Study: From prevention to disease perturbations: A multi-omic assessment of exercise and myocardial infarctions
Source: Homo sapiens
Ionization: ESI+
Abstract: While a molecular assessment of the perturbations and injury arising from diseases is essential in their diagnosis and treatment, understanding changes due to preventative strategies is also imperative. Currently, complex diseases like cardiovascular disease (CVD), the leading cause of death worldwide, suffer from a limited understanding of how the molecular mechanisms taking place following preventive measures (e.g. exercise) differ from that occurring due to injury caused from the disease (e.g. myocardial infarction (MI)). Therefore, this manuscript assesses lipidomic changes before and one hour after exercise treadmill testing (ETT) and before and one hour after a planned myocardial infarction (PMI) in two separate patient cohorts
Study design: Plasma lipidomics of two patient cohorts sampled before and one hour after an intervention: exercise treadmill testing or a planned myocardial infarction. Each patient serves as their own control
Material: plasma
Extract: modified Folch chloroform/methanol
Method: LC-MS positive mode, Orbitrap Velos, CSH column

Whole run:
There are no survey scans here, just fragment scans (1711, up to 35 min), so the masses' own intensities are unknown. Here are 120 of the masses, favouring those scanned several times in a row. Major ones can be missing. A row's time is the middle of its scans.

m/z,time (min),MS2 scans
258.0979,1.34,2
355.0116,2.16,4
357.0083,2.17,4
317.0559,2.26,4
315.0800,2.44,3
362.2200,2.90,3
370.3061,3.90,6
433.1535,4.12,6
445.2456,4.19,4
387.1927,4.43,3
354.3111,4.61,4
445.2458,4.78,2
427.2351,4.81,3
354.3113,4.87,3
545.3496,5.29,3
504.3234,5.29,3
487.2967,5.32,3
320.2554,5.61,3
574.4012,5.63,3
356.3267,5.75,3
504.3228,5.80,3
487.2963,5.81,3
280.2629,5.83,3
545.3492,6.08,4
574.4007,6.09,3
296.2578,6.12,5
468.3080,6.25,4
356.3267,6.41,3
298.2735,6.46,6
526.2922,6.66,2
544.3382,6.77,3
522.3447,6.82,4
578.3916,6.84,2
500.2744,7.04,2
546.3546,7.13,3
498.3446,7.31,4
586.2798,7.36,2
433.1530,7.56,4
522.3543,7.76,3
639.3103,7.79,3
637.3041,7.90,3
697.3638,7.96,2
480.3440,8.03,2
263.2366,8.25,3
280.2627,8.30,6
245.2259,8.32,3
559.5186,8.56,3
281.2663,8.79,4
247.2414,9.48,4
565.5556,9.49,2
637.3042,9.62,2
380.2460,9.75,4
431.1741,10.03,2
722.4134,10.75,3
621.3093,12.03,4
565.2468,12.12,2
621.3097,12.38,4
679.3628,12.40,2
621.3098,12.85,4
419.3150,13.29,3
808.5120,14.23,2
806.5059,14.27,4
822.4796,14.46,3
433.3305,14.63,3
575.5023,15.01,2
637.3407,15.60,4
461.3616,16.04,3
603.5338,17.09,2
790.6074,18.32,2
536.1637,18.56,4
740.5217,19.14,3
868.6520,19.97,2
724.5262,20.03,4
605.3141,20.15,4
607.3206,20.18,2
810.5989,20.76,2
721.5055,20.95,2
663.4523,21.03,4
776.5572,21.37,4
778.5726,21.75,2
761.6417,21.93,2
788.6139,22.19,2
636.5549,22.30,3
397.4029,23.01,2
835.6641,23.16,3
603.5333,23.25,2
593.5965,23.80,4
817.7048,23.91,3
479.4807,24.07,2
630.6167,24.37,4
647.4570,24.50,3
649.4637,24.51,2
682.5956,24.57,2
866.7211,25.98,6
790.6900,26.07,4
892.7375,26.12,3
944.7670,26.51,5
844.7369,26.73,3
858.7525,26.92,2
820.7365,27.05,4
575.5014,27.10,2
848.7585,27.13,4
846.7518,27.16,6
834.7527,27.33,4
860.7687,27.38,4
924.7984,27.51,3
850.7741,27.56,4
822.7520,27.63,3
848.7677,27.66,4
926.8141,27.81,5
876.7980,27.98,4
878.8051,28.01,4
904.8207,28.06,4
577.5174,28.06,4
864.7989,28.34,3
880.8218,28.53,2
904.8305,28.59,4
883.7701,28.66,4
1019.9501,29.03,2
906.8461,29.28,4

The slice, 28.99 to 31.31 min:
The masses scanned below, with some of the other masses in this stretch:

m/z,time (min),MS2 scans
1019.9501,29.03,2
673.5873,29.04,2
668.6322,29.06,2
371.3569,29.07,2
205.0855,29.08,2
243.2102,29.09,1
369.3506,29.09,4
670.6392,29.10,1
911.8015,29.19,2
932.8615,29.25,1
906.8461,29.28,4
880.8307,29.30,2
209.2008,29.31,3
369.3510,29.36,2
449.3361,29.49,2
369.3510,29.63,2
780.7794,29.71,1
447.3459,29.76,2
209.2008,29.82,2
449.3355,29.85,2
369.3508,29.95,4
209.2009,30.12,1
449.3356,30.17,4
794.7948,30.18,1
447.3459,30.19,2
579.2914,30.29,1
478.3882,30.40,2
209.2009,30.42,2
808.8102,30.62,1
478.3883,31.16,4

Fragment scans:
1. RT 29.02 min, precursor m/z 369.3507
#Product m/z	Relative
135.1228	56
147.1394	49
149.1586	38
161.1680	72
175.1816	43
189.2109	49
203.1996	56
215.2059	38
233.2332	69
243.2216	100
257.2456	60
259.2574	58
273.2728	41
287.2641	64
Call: Best ion formula, uncertain: C27H45+. This scan alone may not settle the call. Much of the strong signal is not assigned to this ion.

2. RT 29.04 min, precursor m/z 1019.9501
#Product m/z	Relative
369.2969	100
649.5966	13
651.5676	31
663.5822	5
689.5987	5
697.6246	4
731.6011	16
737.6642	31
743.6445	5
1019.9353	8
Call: Best ion formula, uncertain: C72H123O2+. This scan alone may not settle the call. Much of the strong signal is not assigned to this ion.

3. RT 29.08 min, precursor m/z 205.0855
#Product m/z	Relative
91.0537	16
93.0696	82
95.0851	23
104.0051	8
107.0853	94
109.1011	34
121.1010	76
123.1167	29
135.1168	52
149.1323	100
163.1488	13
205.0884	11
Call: Composition C12H13O3+; not identified further.
Annotated peaks: 91.0537 = C7H7+; 93.0696 = C7H9+; 107.0853 = C8H11+ (C4H2O3 lost); 121.1010 = C9H13+ (C3O3 lost)

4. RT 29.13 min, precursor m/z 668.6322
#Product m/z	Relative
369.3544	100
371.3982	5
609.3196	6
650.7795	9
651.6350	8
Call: Composition C45H82NO2+; not identified further.

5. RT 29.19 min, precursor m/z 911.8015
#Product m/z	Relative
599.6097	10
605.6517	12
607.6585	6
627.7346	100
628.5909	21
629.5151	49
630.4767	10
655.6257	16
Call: Composition C57H108NaO6+; not identified further. This scan alone may not settle the call.

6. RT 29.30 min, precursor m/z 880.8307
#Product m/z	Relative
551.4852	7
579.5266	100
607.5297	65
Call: Composition C55H110NO6+; not identified further. This scan alone may not settle the call.

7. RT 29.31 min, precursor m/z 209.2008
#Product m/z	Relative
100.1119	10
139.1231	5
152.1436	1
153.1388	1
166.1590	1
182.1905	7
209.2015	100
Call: Ion C13H25N2+, likely [M+H]+ of C13H24N2; structure open.
Annotated peaks: 100.1119 = C6H14N+; 139.1231 = C8H15N2+ (C5H10 lost); 152.1436 = C10H18N+ (C3H7N lost); 153.1388 = C9H17N2+ (C4H8 lost); 166.1590 = C11H20N+ (C2H5N lost); 182.1905 = C12H24N+ (HCN lost); 209.2015 = C13H25N2+ precursor

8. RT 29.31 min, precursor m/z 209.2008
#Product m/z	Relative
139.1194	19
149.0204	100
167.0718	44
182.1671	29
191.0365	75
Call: Composition C13H25N2+; not identified further. This scan alone may not settle the call. Much of the strong signal is not assigned to this ion.

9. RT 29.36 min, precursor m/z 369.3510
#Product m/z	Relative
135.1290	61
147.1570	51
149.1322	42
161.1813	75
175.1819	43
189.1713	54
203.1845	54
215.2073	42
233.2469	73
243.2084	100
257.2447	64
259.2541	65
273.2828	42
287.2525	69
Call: Best ion formula, uncertain: C27H45+. This scan alone may not settle the call. Much of the strong signal is not assigned to this ion.

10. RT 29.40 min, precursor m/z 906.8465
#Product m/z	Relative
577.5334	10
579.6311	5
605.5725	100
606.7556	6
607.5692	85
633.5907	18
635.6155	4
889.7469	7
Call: Composition C57H112NO6+; not identified further. This scan alone may not settle the call.

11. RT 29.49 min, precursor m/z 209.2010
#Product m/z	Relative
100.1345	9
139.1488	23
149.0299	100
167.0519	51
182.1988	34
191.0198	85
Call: Composition C13H25N2+; not identified further. This scan alone may not settle the call. Much of the strong signal is not assigned to this ion.

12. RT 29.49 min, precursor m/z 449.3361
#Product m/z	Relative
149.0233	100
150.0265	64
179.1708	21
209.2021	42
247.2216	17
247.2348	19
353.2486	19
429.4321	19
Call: Best ion formula, uncertain: C26H45N2O4+.

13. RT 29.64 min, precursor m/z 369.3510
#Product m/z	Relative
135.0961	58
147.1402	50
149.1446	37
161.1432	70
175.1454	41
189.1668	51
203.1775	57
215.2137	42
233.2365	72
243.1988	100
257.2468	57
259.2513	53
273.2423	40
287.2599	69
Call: Best ion formula, uncertain: C27H45+. This scan alone may not settle the call. Much of the strong signal is not assigned to this ion.

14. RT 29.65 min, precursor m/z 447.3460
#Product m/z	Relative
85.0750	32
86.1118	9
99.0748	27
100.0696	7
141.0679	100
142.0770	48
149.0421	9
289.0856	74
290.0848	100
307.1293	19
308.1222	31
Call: Best ion formula, uncertain: C28H47O4+. This scan alone may not settle the call. Much of the strong signal is not assigned to this ion.

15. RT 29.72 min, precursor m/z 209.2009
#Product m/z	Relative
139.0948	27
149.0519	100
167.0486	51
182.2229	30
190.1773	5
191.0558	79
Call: Composition C13H25N2+; not identified further. This scan alone may not settle the call. Much of the strong signal is not assigned to this ion.

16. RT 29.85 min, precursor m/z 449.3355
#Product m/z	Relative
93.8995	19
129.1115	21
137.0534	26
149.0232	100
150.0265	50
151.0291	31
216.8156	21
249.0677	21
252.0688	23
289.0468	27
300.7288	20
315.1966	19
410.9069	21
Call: Best ion formula, uncertain: C26H45N2O4+. This scan alone may not settle the call.

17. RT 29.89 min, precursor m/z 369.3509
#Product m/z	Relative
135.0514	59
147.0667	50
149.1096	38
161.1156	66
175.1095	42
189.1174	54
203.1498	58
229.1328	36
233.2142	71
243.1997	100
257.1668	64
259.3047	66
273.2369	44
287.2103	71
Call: Best ion formula, uncertain: C27H45+. This scan alone may not settle the call. Much of the strong signal is not assigned to this ion.

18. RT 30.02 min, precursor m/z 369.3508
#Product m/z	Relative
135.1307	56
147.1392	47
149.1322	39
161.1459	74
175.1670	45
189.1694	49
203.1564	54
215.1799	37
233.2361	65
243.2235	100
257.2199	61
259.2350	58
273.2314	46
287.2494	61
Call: Best ion formula, uncertain: C27H45+. This scan alone may not settle the call. Much of the strong signal is not assigned to this ion.

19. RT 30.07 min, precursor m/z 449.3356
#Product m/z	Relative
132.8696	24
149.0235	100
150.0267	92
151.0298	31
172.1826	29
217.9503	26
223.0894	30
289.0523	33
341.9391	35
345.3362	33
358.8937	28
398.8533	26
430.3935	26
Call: Best ion formula, uncertain: C26H45N2O4+. This scan alone may not settle the call.

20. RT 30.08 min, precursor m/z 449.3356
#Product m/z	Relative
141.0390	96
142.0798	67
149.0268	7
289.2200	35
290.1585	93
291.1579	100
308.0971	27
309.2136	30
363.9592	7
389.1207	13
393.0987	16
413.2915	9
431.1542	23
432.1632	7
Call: Best ion formula, uncertain: C26H45N2O4+. This scan alone may not settle the call. Much of the strong signal is not assigned to this ion.

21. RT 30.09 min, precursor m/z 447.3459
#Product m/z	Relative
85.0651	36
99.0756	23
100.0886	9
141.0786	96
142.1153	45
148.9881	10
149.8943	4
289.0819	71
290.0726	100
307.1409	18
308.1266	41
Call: Best ion formula, uncertain: C28H47O4+. Much of the strong signal is not assigned to this ion.

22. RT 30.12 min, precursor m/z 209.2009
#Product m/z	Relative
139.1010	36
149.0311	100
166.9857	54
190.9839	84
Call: Composition C13H25N2+; not identified further. This scan alone may not settle the call. Much of the strong signal is not assigned to this ion.

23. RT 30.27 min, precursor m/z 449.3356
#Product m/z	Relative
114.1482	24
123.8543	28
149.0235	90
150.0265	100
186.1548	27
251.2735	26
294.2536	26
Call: Best ion formula, uncertain: C26H45N2O4+. This scan alone may not settle the call.

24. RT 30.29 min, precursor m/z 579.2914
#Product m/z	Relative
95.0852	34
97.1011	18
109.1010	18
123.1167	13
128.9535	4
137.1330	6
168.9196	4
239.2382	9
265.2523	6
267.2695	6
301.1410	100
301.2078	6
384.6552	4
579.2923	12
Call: Best ion formula, uncertain: C32H44NaO8+.
Annotated peaks: 95.0852 = C7H11+; 97.1011 = C7H13+; 109.1010 = C8H13+; 123.1167 = C9H15+; 137.1330 = C10H17+; 265.2523 = C18H33O+; 301.1410 = C16H22NaO4+; 579.2923 = C32H44NaO8+ precursor

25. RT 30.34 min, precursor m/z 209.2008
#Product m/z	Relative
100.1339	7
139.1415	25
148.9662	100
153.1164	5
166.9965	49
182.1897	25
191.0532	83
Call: Reads as siloxane background ion. This scan alone may not settle the call.

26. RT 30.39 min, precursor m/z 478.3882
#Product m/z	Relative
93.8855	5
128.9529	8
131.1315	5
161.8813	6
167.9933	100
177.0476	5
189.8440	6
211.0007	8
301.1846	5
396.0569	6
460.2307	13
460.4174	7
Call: Best ion formula, uncertain: C29H52NO4+. This scan alone may not settle the call. Much of the strong signal is not assigned to this ion.

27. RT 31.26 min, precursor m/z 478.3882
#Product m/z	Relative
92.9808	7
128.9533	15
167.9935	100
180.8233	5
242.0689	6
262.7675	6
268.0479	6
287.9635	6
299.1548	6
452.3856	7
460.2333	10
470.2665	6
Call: Best ion formula, uncertain: C29H52NO4+. This scan alone may not settle the call. Much of the strong signal is not assigned to this ion.

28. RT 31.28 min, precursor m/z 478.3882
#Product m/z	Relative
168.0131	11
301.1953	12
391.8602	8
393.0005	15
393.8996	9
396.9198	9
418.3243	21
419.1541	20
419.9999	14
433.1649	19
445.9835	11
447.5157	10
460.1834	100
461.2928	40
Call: Best ion formula, uncertain: C29H52NO4+. Much of the strong signal is not assigned to this ion.

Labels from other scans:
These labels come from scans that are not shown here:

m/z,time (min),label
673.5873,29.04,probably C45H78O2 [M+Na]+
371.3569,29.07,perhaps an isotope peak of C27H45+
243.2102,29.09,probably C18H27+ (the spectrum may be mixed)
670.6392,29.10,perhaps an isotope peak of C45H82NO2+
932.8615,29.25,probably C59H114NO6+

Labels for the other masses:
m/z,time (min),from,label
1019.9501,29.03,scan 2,tentatively C72H123O2+ (the spectrum may be mixed)
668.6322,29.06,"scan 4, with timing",probably [M+NH4]+ of the molecule that gives 673.5873 (C45H78O2)
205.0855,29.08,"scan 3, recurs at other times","C12H13O3+ (perhaps background, or a peak's tail)"
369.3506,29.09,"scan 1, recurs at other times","tentatively C27H45+ (the spectrum may be mixed) (perhaps background, or a peak's tail)"
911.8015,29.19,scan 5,probably C57H108NaO6+
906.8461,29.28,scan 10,probably C57H112NO6+
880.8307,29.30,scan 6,probably C55H110NO6+
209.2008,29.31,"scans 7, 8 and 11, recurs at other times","probably C13H24N2 [M+H]+ (perhaps background, or a peak's tail)"
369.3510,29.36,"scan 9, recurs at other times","tentatively C27H45+ (the spectrum may be mixed) (perhaps background, or a peak's tail)"
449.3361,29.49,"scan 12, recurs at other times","tentatively C26H45N2O4+ (perhaps background, or a peak's tail)"
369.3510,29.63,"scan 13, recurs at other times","tentatively C27H45+ (the spectrum may be mixed) (perhaps background, or a peak's tail)"
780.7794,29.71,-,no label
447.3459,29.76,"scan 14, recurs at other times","tentatively C28H47O4+ (the spectrum may be mixed) (perhaps background, or a peak's tail)"
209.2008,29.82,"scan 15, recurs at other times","probably C13H25N2+ (the spectrum may be mixed) (perhaps background, or a peak's tail)"
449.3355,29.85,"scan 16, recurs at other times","tentatively C26H45N2O4+ (perhaps background, or a peak's tail)"
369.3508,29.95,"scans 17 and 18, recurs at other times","tentatively C27H45+ (the spectrum may be mixed) (perhaps background, or a peak's tail)"
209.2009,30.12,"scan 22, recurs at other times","probably C13H25N2+ (the spectrum may be mixed) (perhaps background, or a peak's tail)"
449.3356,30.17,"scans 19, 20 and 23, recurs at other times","tentatively C26H45N2O4+ (perhaps background, or a peak's tail)"
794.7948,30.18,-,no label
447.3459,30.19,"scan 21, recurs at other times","tentatively C28H47O4+ (the spectrum may be mixed) (perhaps background, or a peak's tail)"
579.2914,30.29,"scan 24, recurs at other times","tentatively C32H44NaO8+ (perhaps background, or a peak's tail)"
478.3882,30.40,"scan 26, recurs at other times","tentatively C29H52NO4+ (the spectrum may be mixed) (perhaps background, or a peak's tail)"
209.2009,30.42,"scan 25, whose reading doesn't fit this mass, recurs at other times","no label (perhaps background, or a peak's tail)"
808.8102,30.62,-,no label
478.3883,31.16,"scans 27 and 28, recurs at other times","tentatively C29H52NO4+ (the spectrum may be mixed) (perhaps background, or a peak's tail)"

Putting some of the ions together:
- At 29.04 min, 2 masses probably come from one molecule, C45H78O2: 673.5873 [M+Na]+ and 668.6322 [M+NH4]+.